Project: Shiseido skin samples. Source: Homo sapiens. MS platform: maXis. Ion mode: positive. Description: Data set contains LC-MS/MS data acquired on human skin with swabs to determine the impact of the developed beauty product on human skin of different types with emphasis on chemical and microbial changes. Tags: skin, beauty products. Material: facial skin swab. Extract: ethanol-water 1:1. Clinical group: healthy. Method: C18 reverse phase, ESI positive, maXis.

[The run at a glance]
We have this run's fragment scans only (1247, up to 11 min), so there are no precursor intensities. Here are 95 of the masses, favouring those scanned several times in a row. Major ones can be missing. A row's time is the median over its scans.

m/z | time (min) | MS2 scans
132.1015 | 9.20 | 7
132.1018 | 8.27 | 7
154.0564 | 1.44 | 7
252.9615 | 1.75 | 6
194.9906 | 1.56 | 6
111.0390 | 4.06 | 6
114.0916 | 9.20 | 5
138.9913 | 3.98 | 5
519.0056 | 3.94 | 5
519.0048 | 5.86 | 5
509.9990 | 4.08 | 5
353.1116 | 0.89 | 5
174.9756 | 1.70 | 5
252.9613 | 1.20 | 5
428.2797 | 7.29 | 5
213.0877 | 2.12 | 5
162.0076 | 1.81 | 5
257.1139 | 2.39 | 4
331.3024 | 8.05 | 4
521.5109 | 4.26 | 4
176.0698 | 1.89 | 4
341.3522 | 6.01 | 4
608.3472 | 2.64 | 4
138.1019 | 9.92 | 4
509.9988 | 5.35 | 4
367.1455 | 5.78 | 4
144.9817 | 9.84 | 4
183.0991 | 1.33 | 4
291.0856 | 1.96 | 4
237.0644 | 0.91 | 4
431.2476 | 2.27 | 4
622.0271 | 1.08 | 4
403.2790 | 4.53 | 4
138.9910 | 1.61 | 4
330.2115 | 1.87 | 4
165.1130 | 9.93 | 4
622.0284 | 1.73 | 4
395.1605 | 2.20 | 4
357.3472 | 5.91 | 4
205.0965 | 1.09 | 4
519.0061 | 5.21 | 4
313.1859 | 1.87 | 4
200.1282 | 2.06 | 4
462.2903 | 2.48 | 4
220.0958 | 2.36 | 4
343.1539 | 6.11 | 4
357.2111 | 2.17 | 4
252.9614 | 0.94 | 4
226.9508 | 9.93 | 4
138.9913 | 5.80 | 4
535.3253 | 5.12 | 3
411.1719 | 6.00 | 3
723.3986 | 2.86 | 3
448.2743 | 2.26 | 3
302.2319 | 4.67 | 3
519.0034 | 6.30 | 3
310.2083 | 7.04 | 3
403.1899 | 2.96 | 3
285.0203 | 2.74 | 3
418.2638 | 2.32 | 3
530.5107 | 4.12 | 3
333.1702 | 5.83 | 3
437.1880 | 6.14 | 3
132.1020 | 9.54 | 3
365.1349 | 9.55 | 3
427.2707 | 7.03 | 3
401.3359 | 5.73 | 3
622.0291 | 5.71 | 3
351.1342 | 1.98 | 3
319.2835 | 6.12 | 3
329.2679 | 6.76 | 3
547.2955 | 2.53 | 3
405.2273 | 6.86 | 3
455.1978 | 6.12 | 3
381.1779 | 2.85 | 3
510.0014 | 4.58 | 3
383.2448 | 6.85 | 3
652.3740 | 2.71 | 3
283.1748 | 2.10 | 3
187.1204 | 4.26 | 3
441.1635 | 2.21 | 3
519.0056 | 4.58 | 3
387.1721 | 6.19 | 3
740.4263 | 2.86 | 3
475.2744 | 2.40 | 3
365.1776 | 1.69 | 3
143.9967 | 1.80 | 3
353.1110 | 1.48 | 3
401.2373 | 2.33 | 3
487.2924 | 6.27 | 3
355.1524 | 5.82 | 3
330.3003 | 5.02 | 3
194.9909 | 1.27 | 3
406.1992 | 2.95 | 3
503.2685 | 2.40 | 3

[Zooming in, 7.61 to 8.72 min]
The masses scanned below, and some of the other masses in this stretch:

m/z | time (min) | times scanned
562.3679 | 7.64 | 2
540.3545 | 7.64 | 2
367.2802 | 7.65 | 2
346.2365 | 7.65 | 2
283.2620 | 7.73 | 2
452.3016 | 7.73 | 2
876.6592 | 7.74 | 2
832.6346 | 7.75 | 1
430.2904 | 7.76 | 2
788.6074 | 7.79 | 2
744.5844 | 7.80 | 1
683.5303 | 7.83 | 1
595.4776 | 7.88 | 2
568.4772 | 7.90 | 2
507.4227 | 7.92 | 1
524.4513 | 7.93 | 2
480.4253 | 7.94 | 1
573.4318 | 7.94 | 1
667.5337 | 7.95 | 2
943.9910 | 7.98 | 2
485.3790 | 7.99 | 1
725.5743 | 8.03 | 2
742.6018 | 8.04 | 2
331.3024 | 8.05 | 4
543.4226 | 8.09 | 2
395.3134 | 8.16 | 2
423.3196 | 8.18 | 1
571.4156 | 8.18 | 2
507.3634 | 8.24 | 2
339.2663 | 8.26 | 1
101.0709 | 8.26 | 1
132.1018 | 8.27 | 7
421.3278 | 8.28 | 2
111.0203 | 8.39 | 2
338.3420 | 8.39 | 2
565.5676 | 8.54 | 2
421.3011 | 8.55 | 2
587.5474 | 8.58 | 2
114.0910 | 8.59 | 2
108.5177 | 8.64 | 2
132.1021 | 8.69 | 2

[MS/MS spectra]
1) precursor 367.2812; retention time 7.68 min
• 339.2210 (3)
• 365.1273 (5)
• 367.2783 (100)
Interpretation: Composition C20H40NaO4+; not identified further. This ion alone may not settle the call.

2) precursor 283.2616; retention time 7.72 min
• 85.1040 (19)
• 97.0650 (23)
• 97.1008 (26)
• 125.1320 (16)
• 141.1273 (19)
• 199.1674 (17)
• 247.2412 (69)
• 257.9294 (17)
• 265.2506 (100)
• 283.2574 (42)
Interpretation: Composition C18H35O2+; not identified further. Confidence 0.94. Likely class: Lactones.
Peak formulas, by exact mass: 97.0650 C6H9O+; 97.1008 C7H13+; 125.1320 C9H17+; 141.1273 C9H17O+; 199.1674 C12H23O2+ (C6H12 lost); 247.2412 C18H31+ (2 H2O lost); 265.2506 C18H33O+ (H2O lost)
Ranked candidates for C18H34O2 [M+H]+: 5-tetradecyloxolan-2-one, CCCCCCCCCCCCCCC1CCC(=O)O1, p=0.17; 6-tridecyloxan-2-one, CCCCCCCCCCCCCC1CCCC(=O)O1, p=0.03; not listed, p=0.80

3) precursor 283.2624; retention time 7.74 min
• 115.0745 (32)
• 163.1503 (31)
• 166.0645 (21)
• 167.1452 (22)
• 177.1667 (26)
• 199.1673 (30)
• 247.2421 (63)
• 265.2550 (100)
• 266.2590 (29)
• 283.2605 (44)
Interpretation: Composition C18H35O2+; not identified further.

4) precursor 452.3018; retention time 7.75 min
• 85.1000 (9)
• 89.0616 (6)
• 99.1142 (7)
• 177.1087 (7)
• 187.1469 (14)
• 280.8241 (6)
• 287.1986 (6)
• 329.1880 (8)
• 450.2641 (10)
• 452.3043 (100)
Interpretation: By mass alone: 89.0616 C4H9O2+, 85.1000 C6H13+.

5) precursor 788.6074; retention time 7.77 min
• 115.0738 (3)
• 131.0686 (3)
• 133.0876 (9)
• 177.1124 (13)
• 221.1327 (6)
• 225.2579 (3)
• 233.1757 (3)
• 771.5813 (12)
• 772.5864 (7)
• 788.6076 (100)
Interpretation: Best ion formula, uncertain: C40H86NO13+. Confidence 0.64.
Peak formulas, by exact mass: 115.0738 C6H11O2+; 131.0686 C6H11O3+; 133.0876 C6H13O3+; 177.1124 C8H17O4+; 221.1327 C17H17+; 225.2579 C16H33+; 233.1757 C12H25O4+; 771.5813 C40H83O13+ (NH3 lost); 772.5864 C39H82NO13+ (CH4 lost); 788.6076 C40H86NO13+ precursor

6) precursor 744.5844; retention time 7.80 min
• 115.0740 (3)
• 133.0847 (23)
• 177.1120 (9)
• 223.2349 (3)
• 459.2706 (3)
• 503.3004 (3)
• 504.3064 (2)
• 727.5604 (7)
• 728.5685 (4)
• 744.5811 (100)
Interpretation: Best ion formula, uncertain: C38H82NO12+. Confidence 0.58.
Peak formulas, by exact mass: 115.0740 C6H11O2+; 133.0847 C6H13O3+; 177.1120 C8H17O4+; 504.3064 C21H46NO12+; 727.5604 C38H79O12+ (NH3 lost); 744.5811 C38H82NO12+ precursor
Ranked candidates for C38H78O12 [M+NH4]+: CCCCCCCCCCCCCCCCOCCOCCOCCOCCOCCOCCOCCOCCOCCOCCOCCO, p=0.14; not listed, p=0.86

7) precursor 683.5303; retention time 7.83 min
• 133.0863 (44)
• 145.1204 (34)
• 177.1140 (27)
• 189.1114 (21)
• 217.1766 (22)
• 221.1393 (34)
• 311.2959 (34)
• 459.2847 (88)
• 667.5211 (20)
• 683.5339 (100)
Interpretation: Likely formula C36H74O11 ([M+H]+, ion C36H75O11+). Confidence 0.75.
Peak formulas, by exact mass: 133.0863 C6H13O3+; 177.1140 C8H17O4+; 189.1114 C9H17O4+; 221.1393 C10H21O5+; 311.2959 C20H39O2+; 459.2847 C20H43O11+; 683.5339 C36H75O11+ precursor
Ranked candidates for C36H74O11 [M+H]+: CCCCCCCCCCCCCCCCOCCOCCOCCOCCOCCOCCOCCOCCOCCOCCO, p=0.38; CCCCCCCCCCCCOCC(CC)OCC(CC)OCCOCCOCCOCCOCCOCCOCCOCCO, p=0.04; CCCCCCCCCCOCCOCCOCCOCCOCCOCCOCCOCCOCCOCCOCCCCCC, p=0.04; CCCCCCCCCCCCOCCOCCOCCOCCOCCOCCOCCOCCOCCOCCOCCCC, p=0.03; not listed, p=0.51

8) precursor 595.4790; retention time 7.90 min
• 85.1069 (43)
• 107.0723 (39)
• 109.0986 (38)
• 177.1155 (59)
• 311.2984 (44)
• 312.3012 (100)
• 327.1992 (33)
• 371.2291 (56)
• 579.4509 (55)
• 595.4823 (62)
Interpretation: Best ion formula, uncertain: C32H67O9+. A better scan would help confirm this.

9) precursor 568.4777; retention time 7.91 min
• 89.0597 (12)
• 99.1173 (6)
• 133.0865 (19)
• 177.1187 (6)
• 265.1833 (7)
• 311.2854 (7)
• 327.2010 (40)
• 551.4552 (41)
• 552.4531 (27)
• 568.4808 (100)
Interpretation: Composition C30H66NO8+; not identified further. A better scan would help confirm this. Confidence 0.95.
Peak formulas, by exact mass: 99.1173 C7H15+; 327.2010 C14H31O8+; 551.4552 C30H63O8+ (NH3 lost); 552.4531 C29H62NO8+ (CH4 lost); 568.4808 C30H66NO8+ precursor

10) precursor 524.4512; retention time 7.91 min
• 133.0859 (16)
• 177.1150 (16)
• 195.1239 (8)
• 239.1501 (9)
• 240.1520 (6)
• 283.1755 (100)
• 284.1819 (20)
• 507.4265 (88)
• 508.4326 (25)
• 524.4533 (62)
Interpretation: Likely formula C28H58O7 ([M+NH4]+, ion C28H62NO7+). Confidence 0.95.
Peak formulas, by exact mass: 195.1239 C8H19O5+; 239.1501 C10H23O6+; 283.1755 C12H27O7+; 507.4265 C28H59O7+ (NH3 lost); 524.4533 C28H62NO7+ precursor
Ranked candidates for C28H58O7 [M+NH4]+: CCCCCCCCCCCCCCCCOCCOCCOCCOCCOCCOCCO, p=0.52; not listed, p=0.48

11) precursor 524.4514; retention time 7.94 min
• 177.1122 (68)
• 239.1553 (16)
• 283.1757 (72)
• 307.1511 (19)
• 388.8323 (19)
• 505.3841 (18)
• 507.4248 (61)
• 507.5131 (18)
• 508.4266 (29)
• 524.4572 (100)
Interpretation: Best ion formula, uncertain: C28H62NO7+.

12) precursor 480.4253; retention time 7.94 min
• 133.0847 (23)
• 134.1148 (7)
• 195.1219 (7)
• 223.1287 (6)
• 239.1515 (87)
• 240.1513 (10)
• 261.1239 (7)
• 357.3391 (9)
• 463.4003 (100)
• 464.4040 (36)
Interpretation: Likely formula C26H54O6 ([M+NH4]+, ion C26H58NO6+). Confidence 0.93.
Peak formulas, by exact mass: 195.1219 C8H19O5+; 463.4003 C26H55O6+ (NH3 lost)
Ranked candidates for C26H54O6 [M+NH4]+: 2-[2-[2-[2-(2-hexadecoxyethoxy)ethoxy]ethoxy]ethoxy]ethanol, CCCCCCCCCCCCCCCCOCCOCCOCCOCCOCCO, p=0.46; not listed, p=0.54

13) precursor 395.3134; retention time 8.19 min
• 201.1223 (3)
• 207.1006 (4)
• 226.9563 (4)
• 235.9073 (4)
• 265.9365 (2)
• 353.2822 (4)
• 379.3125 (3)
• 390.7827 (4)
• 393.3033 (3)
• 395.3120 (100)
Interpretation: Best ion formula, uncertain: C24H43O4+. A better scan would help confirm this.

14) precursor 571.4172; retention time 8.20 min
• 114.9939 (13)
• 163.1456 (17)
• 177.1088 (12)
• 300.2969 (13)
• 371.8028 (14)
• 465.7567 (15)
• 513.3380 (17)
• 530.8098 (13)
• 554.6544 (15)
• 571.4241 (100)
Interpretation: Composition C30H60NaO8+; not identified further. This ion alone may not settle the call.

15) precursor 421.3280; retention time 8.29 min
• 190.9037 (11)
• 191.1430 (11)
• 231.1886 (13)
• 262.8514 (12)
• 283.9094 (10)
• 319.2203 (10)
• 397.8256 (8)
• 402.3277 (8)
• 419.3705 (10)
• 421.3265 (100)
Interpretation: Best ion formula, uncertain: C24H46NaO4+. This ion alone may not settle the call.

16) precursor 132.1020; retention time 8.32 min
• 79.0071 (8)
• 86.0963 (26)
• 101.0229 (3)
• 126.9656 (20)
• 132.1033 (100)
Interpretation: Likely formula C6H13NO2 ([M+H]+, ion C6H14NO2+).

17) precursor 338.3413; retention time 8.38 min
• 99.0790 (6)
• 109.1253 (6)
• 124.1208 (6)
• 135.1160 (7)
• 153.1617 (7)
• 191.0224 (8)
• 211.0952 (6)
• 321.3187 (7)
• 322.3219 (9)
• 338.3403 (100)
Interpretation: Best ion formula, uncertain: C22H44NO+.

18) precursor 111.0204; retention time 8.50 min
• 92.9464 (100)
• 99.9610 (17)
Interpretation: Best ion formula, uncertain: C2H8O3P+. A better scan would help confirm this.

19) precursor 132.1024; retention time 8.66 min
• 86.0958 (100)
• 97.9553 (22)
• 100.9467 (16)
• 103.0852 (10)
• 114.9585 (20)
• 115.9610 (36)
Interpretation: Likely formula C6H13NO2 ([M+H]+, ion C6H14NO2+). Confidence 0.99. Likely class: Carboxylic acids and derivatives.
Peak formulas, by exact mass: 86.0958 C5H12N+ (CH2O2 lost)
Ranked candidates for C6H13NO2 [M+H]+: Isoleucine, CCC(C)C(N)C(=O)O, p=0.21; Leucine, CC(C)CC(N)C(=O)O, p=0.05; not listed, p=0.74

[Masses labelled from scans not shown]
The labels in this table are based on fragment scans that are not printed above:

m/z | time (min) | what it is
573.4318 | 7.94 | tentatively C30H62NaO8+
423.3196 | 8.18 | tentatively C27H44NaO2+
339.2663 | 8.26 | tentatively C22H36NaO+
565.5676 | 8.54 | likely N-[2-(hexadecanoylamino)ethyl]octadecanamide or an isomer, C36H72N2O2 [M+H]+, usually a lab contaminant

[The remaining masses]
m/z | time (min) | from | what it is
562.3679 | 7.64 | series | likely a PEG-type polymer or detergent, one of a series 44.026 Da apart in neutral mass
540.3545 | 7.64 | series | likely a PEG-type polymer or detergent, one of a series 44.026 Da apart in neutral mass
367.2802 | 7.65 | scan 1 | probably C20H40NaO4+
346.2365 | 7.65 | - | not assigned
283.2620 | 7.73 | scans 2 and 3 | C18H35O2+
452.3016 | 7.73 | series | likely a PEG-type polymer or detergent, one of a series 44.026 Da apart in neutral mass
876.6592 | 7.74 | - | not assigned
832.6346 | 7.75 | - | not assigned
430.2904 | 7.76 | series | likely a PEG-type polymer or detergent, one of a series 44.026 Da apart in neutral mass
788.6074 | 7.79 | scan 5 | tentatively C40H86NO13+
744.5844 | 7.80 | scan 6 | tentatively C38H82NO12+
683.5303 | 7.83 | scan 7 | probably C36H74O11 [M+H]+, in a PEG-type series, so probably a contaminant
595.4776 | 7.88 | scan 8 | tentatively C32H67O9+, in a PEG-type series, so probably a contaminant
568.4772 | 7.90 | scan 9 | probably C30H66NO8+, in a PEG-type series, so probably a contaminant
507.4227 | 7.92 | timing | probably [M+H]+ of the molecule that gives 524.4513 (C28H58O7), in a PEG-type series, so probably a contaminant
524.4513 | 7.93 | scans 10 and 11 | probably C28H58O7 [M+NH4]+, in a PEG-type series, so probably a contaminant
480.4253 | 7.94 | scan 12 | probably C26H54O6 [M+NH4]+, in a PEG-type series, so probably a contaminant
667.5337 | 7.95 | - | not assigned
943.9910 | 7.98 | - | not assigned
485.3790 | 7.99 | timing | probably [M+Na]+ of the molecule that gives 480.4253 (C26H54O6), in a PEG-type series, so probably a contaminant
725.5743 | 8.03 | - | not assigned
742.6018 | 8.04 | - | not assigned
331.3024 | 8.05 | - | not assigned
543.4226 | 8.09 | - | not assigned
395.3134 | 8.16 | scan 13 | tentatively C24H43O4+
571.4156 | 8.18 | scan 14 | probably C30H60NaO8+
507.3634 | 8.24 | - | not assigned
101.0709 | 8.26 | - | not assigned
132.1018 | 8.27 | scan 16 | probably C6H13NO2 [M+H]+
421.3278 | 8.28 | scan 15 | tentatively C24H46NaO4+
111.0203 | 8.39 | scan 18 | tentatively C2H8O3P+
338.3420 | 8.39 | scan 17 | tentatively C22H44NO+
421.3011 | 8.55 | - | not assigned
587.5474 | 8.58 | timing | probably [M+Na]+ of the molecule that gives 565.5676 (likely N-[2-(hexadecanoylamino)ethyl]octadecanamide or an isomer), usually a lab contaminant
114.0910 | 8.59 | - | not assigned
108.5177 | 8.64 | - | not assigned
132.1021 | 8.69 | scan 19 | probably C6H13NO2 [M+H]+

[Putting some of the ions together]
- At 7.93 min, 2 masses probably come from one molecule, C28H58O7, in a PEG-type series, so probably a contaminant: 524.4513 [M+NH4]+ and 507.4227 [M+H]+.
- At 7.94 min, 2 masses probably come from one molecule, C26H54O6, in a PEG-type series, so probably a contaminant: 480.4253 [M+NH4]+ and 485.3790 [M+Na]+.
- At 8.54 min, 2 masses probably come from one molecule, likely N-[2-(hexadecanoylamino)ethyl]octadecanamide or an isomer (C36H72N2O2), usually a lab contaminant: 565.5676 [M+H]+ and 587.5474 [M+Na]+.